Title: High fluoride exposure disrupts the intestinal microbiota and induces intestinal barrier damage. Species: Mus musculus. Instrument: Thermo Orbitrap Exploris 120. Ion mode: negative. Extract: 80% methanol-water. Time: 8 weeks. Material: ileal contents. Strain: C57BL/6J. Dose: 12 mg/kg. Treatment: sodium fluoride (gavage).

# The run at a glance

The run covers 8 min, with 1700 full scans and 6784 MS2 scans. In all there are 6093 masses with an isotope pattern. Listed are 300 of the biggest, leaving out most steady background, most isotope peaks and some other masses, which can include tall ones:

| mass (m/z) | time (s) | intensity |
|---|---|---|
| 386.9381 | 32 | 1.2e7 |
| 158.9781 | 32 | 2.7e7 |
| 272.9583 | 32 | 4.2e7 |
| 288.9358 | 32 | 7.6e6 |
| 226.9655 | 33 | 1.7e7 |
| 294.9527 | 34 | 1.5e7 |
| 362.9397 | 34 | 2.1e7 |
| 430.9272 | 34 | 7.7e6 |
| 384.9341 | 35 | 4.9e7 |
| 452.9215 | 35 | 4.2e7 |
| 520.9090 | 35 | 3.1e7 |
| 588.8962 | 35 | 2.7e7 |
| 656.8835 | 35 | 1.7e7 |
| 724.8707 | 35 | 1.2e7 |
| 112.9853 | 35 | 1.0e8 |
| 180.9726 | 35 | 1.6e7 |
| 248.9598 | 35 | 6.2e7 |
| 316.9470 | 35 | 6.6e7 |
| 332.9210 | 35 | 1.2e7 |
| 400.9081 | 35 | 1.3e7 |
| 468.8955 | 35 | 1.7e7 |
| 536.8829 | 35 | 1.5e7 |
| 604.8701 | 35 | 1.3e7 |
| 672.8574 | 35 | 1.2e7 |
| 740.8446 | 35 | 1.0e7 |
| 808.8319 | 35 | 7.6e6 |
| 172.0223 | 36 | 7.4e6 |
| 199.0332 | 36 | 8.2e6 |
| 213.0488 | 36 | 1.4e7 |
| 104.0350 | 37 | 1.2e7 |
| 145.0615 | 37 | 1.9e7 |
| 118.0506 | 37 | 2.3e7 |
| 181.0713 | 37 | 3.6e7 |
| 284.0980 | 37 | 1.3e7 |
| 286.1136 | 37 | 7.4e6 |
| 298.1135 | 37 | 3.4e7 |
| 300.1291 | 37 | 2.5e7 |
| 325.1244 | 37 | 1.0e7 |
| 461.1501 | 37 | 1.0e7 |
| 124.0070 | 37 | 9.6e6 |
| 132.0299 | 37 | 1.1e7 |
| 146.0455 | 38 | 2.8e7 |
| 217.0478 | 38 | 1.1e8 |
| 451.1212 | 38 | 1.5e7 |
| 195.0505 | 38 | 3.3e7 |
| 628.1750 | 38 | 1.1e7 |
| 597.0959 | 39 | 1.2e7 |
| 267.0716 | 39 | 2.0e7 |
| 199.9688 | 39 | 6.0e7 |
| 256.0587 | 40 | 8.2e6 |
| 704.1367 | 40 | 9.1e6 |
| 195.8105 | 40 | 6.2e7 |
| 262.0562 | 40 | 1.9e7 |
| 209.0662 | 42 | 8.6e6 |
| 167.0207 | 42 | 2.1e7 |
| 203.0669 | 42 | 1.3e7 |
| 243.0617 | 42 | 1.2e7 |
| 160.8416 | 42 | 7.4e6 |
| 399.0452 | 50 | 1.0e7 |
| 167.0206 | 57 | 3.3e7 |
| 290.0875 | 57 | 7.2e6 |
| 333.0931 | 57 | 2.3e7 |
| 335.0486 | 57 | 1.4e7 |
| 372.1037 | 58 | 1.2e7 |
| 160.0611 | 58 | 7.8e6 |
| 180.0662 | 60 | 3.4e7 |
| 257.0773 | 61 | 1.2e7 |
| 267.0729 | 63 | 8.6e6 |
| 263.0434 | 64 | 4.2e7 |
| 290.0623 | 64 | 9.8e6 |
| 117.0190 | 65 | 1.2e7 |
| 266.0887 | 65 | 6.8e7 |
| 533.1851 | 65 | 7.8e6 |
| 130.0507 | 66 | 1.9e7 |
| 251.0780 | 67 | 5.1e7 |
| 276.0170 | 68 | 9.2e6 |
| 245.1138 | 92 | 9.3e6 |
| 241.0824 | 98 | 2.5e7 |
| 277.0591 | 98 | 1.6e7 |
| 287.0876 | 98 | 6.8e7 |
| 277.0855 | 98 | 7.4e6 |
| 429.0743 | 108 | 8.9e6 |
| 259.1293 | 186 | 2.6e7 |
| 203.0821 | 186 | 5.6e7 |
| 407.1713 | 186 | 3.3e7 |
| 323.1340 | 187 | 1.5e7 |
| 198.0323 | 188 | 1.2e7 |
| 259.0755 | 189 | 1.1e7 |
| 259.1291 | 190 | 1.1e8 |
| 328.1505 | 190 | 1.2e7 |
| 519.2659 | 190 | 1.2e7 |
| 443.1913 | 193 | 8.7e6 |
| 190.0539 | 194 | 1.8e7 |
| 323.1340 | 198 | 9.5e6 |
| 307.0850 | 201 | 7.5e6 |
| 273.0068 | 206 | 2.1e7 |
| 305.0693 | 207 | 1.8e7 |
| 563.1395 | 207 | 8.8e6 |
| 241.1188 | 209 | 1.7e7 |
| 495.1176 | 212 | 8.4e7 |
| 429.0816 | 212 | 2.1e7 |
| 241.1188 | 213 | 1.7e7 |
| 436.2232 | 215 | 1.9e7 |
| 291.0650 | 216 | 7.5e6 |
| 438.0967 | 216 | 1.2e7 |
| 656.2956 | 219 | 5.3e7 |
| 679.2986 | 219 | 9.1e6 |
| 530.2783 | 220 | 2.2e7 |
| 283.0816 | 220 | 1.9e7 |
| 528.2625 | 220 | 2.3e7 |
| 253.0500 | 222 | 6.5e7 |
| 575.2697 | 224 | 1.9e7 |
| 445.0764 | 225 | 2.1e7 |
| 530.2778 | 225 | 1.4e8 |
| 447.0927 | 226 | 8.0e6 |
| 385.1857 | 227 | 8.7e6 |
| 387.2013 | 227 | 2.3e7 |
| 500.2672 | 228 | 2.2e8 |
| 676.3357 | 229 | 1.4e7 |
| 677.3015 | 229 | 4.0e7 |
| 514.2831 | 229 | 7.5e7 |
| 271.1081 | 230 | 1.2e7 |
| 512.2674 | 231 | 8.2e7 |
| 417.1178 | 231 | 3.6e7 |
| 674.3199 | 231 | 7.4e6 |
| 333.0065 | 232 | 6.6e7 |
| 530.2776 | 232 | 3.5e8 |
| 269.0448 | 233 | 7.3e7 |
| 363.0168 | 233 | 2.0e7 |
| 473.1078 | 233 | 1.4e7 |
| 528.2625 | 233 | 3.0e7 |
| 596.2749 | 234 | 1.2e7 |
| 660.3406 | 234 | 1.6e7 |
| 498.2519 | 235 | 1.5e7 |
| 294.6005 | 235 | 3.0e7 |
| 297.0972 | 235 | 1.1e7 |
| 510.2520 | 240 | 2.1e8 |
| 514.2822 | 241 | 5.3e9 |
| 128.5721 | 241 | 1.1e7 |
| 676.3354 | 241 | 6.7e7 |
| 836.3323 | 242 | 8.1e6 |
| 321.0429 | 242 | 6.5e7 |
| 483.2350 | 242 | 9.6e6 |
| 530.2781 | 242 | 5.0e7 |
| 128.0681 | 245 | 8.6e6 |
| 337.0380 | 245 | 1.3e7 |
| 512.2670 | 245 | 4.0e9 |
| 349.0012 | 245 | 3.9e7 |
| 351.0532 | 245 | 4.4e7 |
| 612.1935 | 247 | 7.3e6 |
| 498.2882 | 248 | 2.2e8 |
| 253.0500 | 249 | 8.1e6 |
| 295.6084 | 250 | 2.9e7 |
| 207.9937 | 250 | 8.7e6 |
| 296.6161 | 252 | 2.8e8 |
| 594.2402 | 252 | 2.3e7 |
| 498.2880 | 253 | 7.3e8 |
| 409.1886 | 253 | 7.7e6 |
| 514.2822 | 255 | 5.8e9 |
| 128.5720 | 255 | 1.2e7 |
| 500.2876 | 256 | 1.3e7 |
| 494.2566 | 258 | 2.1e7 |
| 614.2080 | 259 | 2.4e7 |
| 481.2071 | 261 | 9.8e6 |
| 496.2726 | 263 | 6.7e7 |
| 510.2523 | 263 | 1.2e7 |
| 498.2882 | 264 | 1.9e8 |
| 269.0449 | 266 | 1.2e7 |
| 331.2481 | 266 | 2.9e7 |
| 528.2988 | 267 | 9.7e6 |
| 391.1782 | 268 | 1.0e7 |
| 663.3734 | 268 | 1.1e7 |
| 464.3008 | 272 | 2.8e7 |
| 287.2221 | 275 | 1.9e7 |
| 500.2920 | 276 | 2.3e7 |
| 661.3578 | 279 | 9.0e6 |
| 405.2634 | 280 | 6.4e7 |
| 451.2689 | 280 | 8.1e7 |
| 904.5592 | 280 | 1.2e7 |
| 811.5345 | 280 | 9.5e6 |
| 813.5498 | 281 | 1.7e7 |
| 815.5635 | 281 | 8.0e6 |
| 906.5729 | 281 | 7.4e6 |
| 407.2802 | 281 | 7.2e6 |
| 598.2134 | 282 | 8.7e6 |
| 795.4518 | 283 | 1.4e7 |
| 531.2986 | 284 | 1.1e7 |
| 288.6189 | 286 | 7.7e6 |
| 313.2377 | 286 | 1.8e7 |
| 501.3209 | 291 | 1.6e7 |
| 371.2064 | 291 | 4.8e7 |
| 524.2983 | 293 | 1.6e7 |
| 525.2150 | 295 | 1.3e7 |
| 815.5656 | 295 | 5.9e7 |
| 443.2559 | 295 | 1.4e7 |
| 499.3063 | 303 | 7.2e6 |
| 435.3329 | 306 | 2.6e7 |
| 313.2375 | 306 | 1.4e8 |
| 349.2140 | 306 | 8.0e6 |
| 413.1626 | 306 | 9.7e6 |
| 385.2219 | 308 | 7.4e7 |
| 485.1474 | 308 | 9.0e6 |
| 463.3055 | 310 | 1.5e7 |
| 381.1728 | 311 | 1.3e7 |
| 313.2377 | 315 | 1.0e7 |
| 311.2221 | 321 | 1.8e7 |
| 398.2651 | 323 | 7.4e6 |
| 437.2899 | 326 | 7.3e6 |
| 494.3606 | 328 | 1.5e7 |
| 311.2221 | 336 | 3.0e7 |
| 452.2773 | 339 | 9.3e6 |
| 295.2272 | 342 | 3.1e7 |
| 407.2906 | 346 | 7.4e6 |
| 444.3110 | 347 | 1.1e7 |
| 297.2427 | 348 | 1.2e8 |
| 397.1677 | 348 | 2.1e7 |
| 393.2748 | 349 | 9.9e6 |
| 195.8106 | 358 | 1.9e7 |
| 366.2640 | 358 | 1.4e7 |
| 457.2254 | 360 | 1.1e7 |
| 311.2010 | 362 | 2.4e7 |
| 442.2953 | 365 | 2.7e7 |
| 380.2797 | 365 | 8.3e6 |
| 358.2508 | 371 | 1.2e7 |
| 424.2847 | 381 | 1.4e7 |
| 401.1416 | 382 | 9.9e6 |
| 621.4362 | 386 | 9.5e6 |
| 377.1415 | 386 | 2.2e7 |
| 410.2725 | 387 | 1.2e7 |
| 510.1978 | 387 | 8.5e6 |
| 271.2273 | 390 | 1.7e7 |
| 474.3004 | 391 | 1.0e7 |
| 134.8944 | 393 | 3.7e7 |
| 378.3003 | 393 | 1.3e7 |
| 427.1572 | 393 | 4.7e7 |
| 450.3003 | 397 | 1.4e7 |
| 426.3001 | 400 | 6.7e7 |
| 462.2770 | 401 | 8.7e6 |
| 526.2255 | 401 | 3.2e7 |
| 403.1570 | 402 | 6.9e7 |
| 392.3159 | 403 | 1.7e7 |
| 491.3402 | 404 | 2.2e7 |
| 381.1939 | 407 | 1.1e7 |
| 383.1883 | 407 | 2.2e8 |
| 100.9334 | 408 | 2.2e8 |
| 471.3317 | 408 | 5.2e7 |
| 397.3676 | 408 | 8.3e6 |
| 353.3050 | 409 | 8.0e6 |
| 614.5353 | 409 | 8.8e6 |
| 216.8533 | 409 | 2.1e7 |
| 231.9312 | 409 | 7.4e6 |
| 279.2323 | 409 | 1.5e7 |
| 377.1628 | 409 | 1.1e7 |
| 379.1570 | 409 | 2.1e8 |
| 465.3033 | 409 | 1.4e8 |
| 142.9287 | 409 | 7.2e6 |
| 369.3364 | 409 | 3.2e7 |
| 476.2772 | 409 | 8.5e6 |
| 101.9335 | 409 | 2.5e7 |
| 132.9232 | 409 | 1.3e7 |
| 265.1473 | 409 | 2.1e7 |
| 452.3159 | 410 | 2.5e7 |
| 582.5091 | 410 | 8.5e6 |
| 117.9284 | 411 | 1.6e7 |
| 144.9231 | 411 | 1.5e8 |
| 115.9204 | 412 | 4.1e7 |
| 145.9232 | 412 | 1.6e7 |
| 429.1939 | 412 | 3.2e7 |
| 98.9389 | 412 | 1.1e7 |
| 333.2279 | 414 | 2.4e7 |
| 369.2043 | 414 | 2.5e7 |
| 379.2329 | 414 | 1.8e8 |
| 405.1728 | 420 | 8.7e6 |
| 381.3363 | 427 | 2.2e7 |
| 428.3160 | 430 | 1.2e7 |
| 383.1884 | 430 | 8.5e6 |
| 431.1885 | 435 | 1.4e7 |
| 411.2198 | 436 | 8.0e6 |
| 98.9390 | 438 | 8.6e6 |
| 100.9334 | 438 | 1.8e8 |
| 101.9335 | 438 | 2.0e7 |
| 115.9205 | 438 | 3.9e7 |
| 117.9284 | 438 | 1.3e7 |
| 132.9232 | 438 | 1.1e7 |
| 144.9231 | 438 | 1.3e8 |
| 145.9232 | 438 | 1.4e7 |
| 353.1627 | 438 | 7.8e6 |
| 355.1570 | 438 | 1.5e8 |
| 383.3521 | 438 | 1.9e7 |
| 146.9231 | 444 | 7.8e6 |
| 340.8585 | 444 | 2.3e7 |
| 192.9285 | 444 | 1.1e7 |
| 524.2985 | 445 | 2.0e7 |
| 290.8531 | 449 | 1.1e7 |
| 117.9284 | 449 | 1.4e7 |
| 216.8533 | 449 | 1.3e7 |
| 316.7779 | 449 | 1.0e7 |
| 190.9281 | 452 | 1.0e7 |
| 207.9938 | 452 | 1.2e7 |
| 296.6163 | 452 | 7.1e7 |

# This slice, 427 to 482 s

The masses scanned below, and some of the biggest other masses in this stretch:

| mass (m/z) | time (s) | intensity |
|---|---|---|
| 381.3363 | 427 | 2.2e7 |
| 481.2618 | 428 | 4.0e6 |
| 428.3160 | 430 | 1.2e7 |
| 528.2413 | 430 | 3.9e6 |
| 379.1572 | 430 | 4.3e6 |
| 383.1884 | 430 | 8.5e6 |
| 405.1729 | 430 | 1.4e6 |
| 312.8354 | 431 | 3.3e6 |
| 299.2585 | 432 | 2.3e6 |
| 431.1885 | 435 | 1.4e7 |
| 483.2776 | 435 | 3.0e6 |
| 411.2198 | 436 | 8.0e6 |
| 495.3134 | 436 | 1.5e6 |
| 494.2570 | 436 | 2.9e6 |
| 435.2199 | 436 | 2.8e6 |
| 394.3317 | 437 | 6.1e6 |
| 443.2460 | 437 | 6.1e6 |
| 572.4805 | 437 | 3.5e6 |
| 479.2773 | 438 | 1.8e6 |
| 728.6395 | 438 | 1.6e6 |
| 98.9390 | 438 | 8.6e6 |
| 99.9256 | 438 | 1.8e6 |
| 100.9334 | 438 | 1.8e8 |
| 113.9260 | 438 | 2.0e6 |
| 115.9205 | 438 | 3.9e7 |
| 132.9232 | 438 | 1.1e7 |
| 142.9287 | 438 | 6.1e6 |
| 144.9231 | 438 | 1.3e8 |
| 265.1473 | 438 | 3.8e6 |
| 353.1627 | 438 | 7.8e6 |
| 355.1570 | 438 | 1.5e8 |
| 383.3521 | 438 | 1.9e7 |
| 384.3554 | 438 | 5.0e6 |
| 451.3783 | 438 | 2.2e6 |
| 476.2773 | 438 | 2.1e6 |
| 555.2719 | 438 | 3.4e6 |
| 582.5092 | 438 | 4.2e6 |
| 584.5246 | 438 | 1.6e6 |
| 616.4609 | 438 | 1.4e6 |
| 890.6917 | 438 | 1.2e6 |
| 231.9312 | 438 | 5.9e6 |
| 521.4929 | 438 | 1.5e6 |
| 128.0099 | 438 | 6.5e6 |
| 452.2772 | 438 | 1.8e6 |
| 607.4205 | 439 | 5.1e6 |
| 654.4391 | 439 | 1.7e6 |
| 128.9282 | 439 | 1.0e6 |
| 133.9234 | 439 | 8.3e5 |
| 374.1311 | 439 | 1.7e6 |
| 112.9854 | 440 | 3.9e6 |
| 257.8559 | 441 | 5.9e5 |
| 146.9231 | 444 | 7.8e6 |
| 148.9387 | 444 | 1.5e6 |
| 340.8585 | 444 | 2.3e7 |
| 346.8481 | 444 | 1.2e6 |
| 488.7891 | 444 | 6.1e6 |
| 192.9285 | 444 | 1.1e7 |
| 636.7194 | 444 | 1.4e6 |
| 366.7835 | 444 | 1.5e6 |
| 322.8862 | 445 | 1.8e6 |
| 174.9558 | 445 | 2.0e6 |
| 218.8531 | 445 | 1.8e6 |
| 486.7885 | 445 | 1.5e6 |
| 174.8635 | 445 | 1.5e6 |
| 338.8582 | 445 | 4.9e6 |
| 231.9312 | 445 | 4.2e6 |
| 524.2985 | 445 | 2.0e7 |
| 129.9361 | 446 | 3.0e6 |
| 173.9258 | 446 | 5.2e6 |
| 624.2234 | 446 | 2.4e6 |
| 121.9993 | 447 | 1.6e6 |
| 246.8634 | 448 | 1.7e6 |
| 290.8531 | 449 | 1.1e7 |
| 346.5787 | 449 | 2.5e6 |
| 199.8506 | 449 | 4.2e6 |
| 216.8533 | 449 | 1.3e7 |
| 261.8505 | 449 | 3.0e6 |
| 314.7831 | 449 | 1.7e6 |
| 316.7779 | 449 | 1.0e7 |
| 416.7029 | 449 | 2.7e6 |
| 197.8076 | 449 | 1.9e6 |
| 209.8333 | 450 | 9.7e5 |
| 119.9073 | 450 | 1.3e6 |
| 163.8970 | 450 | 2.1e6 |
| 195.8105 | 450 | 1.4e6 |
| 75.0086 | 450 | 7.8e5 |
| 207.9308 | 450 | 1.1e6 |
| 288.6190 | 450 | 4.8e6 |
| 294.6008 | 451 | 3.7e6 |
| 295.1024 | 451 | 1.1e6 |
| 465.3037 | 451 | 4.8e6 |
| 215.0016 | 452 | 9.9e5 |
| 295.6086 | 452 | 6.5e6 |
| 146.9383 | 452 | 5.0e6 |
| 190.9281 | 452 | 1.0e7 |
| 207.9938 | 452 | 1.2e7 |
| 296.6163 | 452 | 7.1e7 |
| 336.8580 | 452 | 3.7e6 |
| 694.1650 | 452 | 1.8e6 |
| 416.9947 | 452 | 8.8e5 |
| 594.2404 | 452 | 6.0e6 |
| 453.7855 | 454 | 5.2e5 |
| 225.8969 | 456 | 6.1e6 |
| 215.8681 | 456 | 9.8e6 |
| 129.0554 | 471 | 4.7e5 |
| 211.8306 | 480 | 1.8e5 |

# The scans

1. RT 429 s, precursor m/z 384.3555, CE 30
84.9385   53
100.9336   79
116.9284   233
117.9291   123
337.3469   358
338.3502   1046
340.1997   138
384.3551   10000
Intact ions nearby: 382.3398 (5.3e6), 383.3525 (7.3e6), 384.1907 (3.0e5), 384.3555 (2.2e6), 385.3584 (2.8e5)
Ion formula C24H47O3-; adduct and structure open. The selected precursor is its M+1 isotope peak.

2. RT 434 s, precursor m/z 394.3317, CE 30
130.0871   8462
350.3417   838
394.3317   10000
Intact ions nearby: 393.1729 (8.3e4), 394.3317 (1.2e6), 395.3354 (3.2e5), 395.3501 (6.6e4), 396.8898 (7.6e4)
C24H44NO3-; most likely C24H45NO3 as [M-H]-. No structure assigned. Estimated probability 0.92.
Assigned peaks: m/z 130.0871 C6H12NO2- | m/z 350.3417 C23H44NO- | m/z 394.3317 C24H44NO3- precursor

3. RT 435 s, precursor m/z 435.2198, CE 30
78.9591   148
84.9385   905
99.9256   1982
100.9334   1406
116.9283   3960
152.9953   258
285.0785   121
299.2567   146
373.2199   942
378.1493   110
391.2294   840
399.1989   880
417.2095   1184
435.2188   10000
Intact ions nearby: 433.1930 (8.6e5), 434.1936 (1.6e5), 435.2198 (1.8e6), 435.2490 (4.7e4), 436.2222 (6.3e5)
Precursor loses H2O to 417.2095, 2 H2O to 399.1989, CO2 to 391.2294. No confident formula. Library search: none.

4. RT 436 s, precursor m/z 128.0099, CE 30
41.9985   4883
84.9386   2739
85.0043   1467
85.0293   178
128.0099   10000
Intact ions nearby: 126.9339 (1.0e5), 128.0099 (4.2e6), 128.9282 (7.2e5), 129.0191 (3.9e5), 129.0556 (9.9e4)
Ion formula C3H2N3O3-; adduct and structure open. Estimated probability 1.00.
Assigned peaks: m/z 41.9985 CNO- | m/z 85.0043 C2HN2O2- | m/z 128.0099 C3H2N3O3- precursor

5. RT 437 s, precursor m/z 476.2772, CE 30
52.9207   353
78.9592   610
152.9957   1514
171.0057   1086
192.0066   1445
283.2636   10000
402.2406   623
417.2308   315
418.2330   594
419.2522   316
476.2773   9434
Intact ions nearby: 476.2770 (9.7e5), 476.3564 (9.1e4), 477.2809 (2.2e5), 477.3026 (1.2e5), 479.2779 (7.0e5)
Best ion formula, uncertain: C23H43NO7P-. Estimated probability 0.66.
Assigned peaks: m/z 78.9592 O3P- | m/z 152.9957 C3H6O5P- | m/z 171.0057 C3H8O6P- | m/z 192.0066 C5H7NO5P- | m/z 283.2636 C18H35O2- | m/z 402.2406 C20H37NO5P- | m/z 476.2773 C23H43NO7P- precursor
Candidates for C23H44NO7P [M-H]-, with the chance of each: GP-NAE 18:2, CCCCCC=CCC=CCCCCCCCC(=O)NCCOP(=O)(O)OCC(O)CO (43%) | CCCCCC=CCC=CCCCCCCCC(=O)C(CN)OP(=O)(O)OCC(O)CO (5%) | something else (52%)

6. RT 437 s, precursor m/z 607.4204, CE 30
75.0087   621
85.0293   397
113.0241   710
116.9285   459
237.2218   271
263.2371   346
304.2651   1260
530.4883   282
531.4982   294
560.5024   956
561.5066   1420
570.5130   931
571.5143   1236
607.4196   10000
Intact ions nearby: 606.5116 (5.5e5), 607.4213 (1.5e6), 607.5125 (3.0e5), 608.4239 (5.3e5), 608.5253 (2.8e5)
No confident formula. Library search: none.

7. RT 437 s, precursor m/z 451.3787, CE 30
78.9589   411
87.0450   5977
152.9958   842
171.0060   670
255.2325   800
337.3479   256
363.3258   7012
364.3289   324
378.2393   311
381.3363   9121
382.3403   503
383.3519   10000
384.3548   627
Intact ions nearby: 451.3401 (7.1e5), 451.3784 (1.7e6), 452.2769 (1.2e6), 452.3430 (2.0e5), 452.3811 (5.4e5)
Ion formula C28H51O4-; adduct and structure open. Estimated probability 1.00.
Assigned peaks: m/z 87.0450 C4H7O2- | m/z 255.2325 C16H31O2- | m/z 363.3258 C24H43O2- | m/z 381.3363 C24H45O3- | m/z 383.3519 C24H47O3-

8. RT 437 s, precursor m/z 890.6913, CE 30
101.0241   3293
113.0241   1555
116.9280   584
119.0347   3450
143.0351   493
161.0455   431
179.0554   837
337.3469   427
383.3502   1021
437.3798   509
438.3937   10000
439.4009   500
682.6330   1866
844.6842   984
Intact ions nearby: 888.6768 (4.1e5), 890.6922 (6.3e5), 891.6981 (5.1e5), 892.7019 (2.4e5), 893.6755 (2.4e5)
Ion formula C49H96NO12-; adduct and structure open. Estimated probability 0.99.
Assigned peaks: m/z 101.0241 C4H5O3- | m/z 113.0241 C5H5O3- | m/z 119.0347 C4H7O4- | m/z 143.0351 C6H7O4- | m/z 161.0455 C6H9O5- | m/z 179.0554 C6H11O6- | m/z 337.3469 C23H45O- | m/z 438.3937 C27H52NO3- | m/z 682.6330 C42H84NO5- | m/z 844.6842 C48H94NO10-

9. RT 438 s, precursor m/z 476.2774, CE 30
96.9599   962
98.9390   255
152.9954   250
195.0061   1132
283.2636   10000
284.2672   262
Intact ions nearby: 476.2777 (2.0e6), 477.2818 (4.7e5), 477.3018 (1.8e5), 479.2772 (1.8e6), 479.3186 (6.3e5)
Best ion formula, uncertain: C23H43NO7P-. Estimated probability 0.71.
Assigned peaks: m/z 195.0061 C5H8O6P- | m/z 283.2636 C18H35O2-
Candidates for C23H44NO7P [M-H]-, with the chance of each: GP-NAE 18:2, CCCCCC=CCC=CCCCCCCCC(=O)NCCOP(=O)(O)OCC(O)CO (12%) | something else (88%)

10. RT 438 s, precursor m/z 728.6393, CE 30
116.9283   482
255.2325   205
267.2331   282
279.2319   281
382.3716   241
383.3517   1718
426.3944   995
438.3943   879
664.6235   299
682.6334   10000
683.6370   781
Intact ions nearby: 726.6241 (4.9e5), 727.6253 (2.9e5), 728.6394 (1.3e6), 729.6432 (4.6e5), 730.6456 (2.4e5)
Ion formula C43H86NO7-; adduct and structure open. Estimated probability 0.98.
Assigned peaks: m/z 383.3517 C24H47O3- | m/z 426.3944 C26H52NO3- | m/z 438.3943 C27H52NO3- | m/z 682.6334 C42H84NO5-

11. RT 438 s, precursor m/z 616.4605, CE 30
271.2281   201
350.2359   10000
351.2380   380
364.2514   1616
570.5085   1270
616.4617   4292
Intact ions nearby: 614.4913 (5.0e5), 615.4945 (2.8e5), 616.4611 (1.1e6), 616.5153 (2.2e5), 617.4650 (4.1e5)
C34H66NO6S-; most likely C34H67NO6S as [M-H]-. No structure assigned. Estimated probability 0.92. Likely class: Fatty Acyls.
Assigned peaks: m/z 350.2359 C17H36NO4S- | m/z 364.2514 C18H38NO4S- | m/z 616.4617 C34H66NO6S- precursor

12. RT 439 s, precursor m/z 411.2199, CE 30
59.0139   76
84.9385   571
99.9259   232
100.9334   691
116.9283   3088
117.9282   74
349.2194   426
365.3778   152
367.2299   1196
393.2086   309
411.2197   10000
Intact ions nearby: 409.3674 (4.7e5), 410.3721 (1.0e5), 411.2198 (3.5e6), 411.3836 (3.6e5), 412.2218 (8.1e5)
Precursor loses H2O to 393.2086, CO2 to 367.2299. No confident formula. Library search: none.

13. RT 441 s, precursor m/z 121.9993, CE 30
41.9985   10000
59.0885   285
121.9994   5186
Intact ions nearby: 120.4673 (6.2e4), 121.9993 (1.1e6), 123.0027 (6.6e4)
Best ion formula, uncertain: C4N3O2-. This scan alone may not settle the call.

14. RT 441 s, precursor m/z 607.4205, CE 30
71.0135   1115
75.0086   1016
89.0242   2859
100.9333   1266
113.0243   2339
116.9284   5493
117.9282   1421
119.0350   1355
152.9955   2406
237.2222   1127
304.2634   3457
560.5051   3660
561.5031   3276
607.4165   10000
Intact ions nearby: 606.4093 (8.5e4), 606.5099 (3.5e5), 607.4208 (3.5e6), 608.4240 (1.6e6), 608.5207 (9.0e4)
Best ion formula, uncertain: C35H59O8-.

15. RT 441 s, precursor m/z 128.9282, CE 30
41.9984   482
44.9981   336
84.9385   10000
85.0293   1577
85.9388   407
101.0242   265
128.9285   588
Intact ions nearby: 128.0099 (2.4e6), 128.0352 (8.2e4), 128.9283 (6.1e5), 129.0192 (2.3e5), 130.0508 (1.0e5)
Reads as inorganic or metal-containing ion. Estimated probability 0.80.

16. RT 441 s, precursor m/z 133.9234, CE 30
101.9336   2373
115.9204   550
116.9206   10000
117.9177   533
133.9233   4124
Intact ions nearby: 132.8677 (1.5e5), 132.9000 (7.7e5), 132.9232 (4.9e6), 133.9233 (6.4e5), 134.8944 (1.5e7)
Reads as inorganic or metal-containing ion. Estimated probability 0.80.

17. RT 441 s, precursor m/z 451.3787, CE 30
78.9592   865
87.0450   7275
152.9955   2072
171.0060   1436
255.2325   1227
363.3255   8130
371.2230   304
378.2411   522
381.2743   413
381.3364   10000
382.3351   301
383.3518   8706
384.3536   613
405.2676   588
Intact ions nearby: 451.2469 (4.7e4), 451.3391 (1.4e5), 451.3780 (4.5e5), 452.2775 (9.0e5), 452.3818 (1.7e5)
Tentatively CCCCCCCCCCC=CCCCCCCCCCCC(OC(=O)CCC)C(=O)O or a related isomer (C28H52O4, [M-H]-). Estimated probability 0.69. Likely class: Fatty Acyls.
Assigned peaks: m/z 87.0450 C4H7O2- | m/z 255.2325 C16H31O2- | m/z 363.3255 C24H43O2- | m/z 381.3364 C24H45O3- | m/z 383.3518 C24H47O3-

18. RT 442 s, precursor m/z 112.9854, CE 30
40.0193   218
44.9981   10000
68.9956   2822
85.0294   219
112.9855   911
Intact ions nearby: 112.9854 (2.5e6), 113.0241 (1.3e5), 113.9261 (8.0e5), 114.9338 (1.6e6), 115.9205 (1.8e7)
Best ion formula, uncertain: C2H2NaO4-. Another ion of the same compound would help confirm this. Estimated probability 0.89.
Assigned peaks: m/z 44.9981 CHO2- | m/z 68.9956 CH2NaO2- | m/z 112.9855 C2H2NaO4- precursor

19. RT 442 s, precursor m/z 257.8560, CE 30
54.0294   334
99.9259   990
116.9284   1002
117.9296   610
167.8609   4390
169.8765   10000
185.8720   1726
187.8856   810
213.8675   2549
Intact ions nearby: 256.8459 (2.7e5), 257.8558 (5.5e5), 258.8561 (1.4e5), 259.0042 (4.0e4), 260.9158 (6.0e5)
Reads as inorganic or metal-containing ion. Estimated probability 0.80.

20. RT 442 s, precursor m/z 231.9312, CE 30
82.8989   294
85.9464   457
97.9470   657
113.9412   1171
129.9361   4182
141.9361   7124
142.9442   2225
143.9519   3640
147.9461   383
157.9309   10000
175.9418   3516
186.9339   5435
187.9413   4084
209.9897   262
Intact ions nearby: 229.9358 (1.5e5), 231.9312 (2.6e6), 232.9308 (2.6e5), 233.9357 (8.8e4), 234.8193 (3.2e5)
Reads as inorganic or metal-containing ion. Estimated probability 0.80.

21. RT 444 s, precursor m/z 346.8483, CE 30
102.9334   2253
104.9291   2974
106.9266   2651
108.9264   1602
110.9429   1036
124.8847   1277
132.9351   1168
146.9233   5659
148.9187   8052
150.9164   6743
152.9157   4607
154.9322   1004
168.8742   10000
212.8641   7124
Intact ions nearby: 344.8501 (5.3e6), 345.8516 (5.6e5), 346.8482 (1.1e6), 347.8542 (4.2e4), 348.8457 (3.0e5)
Reads as inorganic or metal-containing ion. Estimated probability 0.80.

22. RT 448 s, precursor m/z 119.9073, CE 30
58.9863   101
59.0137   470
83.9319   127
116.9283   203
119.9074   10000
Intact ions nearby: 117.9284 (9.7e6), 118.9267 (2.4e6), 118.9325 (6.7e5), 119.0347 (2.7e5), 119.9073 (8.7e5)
Reads as inorganic or metal-containing ion. Estimated probability 0.65.

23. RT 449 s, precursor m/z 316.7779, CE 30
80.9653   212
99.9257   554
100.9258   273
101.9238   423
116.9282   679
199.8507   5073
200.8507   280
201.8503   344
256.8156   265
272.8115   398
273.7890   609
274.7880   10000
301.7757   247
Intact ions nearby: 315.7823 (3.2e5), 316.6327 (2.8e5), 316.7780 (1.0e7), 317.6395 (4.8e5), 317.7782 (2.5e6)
Reads as inorganic or metal-containing ion. Estimated probability 0.80.

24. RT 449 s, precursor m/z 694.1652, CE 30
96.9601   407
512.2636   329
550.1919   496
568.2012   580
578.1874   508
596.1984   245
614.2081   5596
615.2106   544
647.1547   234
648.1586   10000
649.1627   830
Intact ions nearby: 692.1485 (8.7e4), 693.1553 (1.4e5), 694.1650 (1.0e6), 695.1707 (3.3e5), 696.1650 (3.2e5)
Precursor loses CH2O2 to 648.1586, SO3 to 614.2081. No confident formula. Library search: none.

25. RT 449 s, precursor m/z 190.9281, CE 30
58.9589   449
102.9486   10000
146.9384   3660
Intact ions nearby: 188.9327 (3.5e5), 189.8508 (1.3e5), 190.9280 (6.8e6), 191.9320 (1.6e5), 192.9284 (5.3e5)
Reads as inorganic or metal-containing ion. Estimated probability 0.80.

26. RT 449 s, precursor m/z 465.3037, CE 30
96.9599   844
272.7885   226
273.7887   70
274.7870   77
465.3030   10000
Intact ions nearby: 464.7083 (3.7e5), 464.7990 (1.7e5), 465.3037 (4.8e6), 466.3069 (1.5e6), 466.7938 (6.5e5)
C27H45O4S-; most likely C27H46O4S as [M-H]-. No structure assigned. Estimated probability 0.98.
Assigned peaks: m/z 96.9599 HO4S- | m/z 465.3030 C27H45O4S- precursor
Candidates for C27H46O4S [M-H]-, with the chance of each: CC(C)=CCCC(C)C1CCC2C3CCC4CC(OS(=O)(=O)O)CCC4(C)C3CCC12C (in silico) (7%) | CC(CCC(C)(C)C)C1CCC2C3CC=C4CC(OS(=O)(=O)O)CCC4(C)C3CCC12C (4%) | something else (89%)

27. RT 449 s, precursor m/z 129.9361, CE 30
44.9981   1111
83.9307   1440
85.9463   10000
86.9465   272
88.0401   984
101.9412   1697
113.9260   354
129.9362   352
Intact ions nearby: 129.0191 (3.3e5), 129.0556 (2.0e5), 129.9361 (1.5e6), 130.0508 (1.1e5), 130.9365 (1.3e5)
Reads as inorganic or metal-containing ion. Estimated probability 0.80.

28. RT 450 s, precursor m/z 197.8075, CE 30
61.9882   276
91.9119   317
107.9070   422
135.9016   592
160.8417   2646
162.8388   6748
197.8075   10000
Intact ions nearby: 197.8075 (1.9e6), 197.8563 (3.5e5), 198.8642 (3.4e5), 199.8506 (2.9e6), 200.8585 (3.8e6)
Reads as inorganic or metal-containing ion. Estimated probability 0.80.

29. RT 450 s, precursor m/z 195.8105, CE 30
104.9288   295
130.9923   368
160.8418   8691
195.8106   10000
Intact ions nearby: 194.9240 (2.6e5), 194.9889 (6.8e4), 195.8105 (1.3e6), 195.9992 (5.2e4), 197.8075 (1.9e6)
Reads as inorganic or metal-containing ion. This scan alone may not settle the call. Estimated probability 0.78.

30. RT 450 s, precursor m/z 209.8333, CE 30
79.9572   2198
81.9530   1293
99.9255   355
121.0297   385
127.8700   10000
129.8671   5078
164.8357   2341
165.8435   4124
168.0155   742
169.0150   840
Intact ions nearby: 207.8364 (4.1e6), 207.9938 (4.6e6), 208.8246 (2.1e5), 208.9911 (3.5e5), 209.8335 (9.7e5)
Reads as inorganic or metal-containing ion. Estimated probability 0.80.

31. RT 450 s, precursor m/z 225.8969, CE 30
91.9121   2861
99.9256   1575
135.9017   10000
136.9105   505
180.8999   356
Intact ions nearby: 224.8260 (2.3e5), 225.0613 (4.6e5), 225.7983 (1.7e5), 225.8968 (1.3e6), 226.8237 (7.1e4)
Reads as inorganic or metal-containing ion. Estimated probability 0.80.

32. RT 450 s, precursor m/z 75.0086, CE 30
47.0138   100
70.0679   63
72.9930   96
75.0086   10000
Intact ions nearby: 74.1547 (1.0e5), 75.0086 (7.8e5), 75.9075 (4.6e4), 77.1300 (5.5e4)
Tentatively Glycolic acid, O=C(O)CO or a related isomer (C2H4O3, [M-H]-).

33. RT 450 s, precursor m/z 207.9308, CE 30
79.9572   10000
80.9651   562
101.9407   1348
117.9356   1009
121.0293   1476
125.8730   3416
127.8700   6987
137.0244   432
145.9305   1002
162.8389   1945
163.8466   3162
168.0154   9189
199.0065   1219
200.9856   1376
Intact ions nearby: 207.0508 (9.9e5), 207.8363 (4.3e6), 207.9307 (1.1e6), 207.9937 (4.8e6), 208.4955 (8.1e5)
Reads as inorganic or metal-containing ion. Estimated probability 0.80. The spectrum may be mixed.

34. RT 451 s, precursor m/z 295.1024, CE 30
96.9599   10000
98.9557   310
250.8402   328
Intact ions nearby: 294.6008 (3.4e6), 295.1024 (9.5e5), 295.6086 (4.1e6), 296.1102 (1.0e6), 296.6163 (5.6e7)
Reads as inorganic or metal-containing ion. Estimated probability 0.80. The spectrum may be mixed.

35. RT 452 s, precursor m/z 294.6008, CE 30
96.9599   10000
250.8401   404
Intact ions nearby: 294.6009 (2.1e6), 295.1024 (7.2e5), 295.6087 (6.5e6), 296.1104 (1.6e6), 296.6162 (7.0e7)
Reads as multiply charged ion. Another ion of the same compound would help confirm this. Estimated probability 0.90.

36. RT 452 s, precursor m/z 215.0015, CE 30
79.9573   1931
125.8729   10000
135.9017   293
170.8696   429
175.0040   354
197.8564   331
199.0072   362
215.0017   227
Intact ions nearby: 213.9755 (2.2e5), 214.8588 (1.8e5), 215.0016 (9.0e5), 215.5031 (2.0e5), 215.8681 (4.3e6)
Reads as inorganic or metal-containing ion. Estimated probability 0.80.

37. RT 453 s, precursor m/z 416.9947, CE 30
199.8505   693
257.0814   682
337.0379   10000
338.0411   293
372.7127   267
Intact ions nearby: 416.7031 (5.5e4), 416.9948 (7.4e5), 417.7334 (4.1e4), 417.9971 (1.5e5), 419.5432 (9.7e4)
C15H13O10S2-; most likely C15H14O10S2 as [M-H]-. No structure assigned. Estimated probability 0.86.
Assigned peaks: m/z 337.0379 C15H13O7S-

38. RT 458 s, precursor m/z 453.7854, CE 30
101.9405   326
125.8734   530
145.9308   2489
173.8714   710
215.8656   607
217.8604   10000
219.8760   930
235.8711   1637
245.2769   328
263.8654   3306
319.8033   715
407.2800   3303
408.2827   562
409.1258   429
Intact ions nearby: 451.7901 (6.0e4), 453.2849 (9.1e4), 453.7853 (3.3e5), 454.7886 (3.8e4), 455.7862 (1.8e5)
Reads as inorganic or metal-containing ion. Estimated probability 0.80.

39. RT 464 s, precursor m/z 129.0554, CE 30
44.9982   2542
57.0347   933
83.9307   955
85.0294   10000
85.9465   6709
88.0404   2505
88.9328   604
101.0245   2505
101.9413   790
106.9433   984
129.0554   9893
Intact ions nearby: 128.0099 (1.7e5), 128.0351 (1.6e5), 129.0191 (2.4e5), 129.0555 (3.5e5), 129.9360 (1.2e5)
Ion formula C6H9O3-; adduct and structure open. Estimated probability 1.00.
Assigned peaks: m/z 44.9982 CHO2- | m/z 57.0347 C3H5O- | m/z 85.0294 C4H5O2- | m/z 101.0245 C4H5O3- | m/z 129.0554 C6H9O3- precursor

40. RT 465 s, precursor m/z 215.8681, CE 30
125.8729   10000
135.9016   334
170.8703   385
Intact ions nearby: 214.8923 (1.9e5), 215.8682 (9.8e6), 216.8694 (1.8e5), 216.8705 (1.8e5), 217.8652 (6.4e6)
Reads as inorganic or metal-containing ion. Estimated probability 0.80.

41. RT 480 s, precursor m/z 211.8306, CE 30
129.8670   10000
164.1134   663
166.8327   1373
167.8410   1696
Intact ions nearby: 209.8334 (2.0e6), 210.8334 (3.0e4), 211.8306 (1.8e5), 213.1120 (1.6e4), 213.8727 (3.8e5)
Reads as inorganic or metal-containing ion. Estimated probability 0.80.

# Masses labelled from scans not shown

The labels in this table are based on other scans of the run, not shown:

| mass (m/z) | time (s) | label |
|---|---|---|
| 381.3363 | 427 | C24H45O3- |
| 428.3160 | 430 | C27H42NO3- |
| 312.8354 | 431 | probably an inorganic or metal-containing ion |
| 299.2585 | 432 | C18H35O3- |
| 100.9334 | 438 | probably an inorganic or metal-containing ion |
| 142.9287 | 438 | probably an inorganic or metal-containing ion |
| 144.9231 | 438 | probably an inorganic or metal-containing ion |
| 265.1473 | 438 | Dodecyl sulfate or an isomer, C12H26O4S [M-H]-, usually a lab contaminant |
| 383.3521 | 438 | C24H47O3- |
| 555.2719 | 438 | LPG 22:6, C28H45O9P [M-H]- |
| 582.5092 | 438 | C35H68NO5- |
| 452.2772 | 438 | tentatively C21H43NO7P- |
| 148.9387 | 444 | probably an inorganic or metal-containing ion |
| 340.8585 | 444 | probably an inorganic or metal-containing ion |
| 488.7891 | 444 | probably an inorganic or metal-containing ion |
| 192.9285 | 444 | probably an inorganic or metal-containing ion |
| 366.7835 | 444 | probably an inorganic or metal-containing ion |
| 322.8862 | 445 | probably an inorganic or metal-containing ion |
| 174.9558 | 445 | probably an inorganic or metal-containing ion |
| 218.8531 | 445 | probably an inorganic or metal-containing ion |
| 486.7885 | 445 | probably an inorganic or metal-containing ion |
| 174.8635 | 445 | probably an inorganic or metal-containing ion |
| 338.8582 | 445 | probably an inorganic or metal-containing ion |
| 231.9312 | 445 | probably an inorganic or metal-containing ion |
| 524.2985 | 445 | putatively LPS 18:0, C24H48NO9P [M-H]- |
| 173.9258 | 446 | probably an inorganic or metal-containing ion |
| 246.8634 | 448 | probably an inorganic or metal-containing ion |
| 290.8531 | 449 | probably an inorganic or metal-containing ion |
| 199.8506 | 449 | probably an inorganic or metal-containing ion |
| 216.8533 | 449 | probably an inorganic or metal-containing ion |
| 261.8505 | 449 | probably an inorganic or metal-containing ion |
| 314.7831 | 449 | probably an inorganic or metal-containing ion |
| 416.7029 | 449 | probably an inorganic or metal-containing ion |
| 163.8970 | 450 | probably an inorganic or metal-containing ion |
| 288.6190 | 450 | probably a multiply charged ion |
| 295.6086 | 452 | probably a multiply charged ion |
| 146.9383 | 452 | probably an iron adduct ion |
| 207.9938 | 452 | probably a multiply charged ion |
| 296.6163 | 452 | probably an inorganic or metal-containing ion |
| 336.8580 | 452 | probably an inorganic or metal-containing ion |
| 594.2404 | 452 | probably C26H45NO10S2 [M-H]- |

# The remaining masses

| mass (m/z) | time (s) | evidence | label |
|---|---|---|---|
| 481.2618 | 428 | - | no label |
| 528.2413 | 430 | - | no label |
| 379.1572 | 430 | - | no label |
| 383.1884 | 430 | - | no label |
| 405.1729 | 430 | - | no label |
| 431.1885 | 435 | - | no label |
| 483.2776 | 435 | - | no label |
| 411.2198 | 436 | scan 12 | no label |
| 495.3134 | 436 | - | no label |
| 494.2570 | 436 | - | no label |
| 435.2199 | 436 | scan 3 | no label |
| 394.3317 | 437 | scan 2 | probably C24H45NO3 [M-H]- |
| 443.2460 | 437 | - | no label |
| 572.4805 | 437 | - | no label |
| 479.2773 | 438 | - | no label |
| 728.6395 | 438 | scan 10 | C43H86NO7- |
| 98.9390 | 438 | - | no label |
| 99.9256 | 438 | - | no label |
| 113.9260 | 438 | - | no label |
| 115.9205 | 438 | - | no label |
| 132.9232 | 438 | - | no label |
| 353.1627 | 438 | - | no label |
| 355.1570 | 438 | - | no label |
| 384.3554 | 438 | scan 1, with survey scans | probably an isotope peak of 383.3521 |
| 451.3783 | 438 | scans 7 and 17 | tentatively CCCCCCCCCCC=CCCCCCCCCCCC(OC(=O)CCC)C(=O)O or an isomer, C28H52O4 [M-H]- |
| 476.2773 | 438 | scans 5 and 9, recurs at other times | tentatively C23H43NO7P- (perhaps background, or a peak's tail) |
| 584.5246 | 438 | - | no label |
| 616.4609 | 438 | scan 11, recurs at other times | probably C34H67NO6S [M-H]- (perhaps background, or a peak's tail) |
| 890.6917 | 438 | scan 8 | C49H96NO12- |
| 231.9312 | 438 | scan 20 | probably an inorganic or metal-containing ion |
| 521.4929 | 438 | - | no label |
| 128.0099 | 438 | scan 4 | C3H2N3O3- |
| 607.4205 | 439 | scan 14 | tentatively C35H59O8- |
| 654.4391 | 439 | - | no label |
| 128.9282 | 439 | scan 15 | probably an inorganic or metal-containing ion |
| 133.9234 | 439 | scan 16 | probably an inorganic or metal-containing ion |
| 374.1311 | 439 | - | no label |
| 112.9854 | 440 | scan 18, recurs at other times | tentatively C2H2NaO4- (perhaps background, or a peak's tail) |
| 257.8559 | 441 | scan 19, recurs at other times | probably an inorganic or metal-containing ion (perhaps background, or a peak's tail) |
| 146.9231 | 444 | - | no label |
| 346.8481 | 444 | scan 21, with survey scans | probably an isotope peak of 344.8500 |
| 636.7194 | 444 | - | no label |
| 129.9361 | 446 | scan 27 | probably an inorganic or metal-containing ion |
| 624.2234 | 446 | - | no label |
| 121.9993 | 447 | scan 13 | tentatively C4N3O2- |
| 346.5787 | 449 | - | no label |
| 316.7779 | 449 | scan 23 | probably an inorganic or metal-containing ion |
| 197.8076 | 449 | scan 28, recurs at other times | probably an inorganic or metal-containing ion (perhaps background, or a peak's tail) |
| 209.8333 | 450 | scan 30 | probably an inorganic or metal-containing ion |
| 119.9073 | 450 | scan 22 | probably an inorganic or metal-containing ion |
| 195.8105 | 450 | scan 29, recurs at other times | probably an inorganic or metal-containing ion (perhaps background, or a peak's tail) |
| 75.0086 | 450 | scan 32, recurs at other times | tentatively Glycolic acid or an isomer, C2H4O3 [M-H]- (perhaps background, or a peak's tail) |
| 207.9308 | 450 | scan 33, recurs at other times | probably an inorganic or metal-containing ion (perhaps background, or a peak's tail) |
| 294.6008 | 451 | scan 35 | probably a multiply charged ion |
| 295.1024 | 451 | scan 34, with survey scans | probably an isotope peak of 294.6008 |
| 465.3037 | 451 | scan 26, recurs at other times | probably C27H46O4S [M-H]- (perhaps background, or a peak's tail) |
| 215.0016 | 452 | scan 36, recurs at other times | probably an inorganic or metal-containing ion (perhaps background, or a peak's tail) |
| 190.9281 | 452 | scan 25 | probably an inorganic or metal-containing ion |
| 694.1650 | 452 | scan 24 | no label |
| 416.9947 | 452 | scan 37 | probably C15H14O10S2 [M-H]- |
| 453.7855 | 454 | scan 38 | probably an inorganic or metal-containing ion |
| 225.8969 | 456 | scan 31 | probably an inorganic or metal-containing ion |
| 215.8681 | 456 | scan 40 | probably an inorganic or metal-containing ion |
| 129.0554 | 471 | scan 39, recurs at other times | C6H9O3- (perhaps background, or a peak's tail) |
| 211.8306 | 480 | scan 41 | probably an inorganic or metal-containing ion |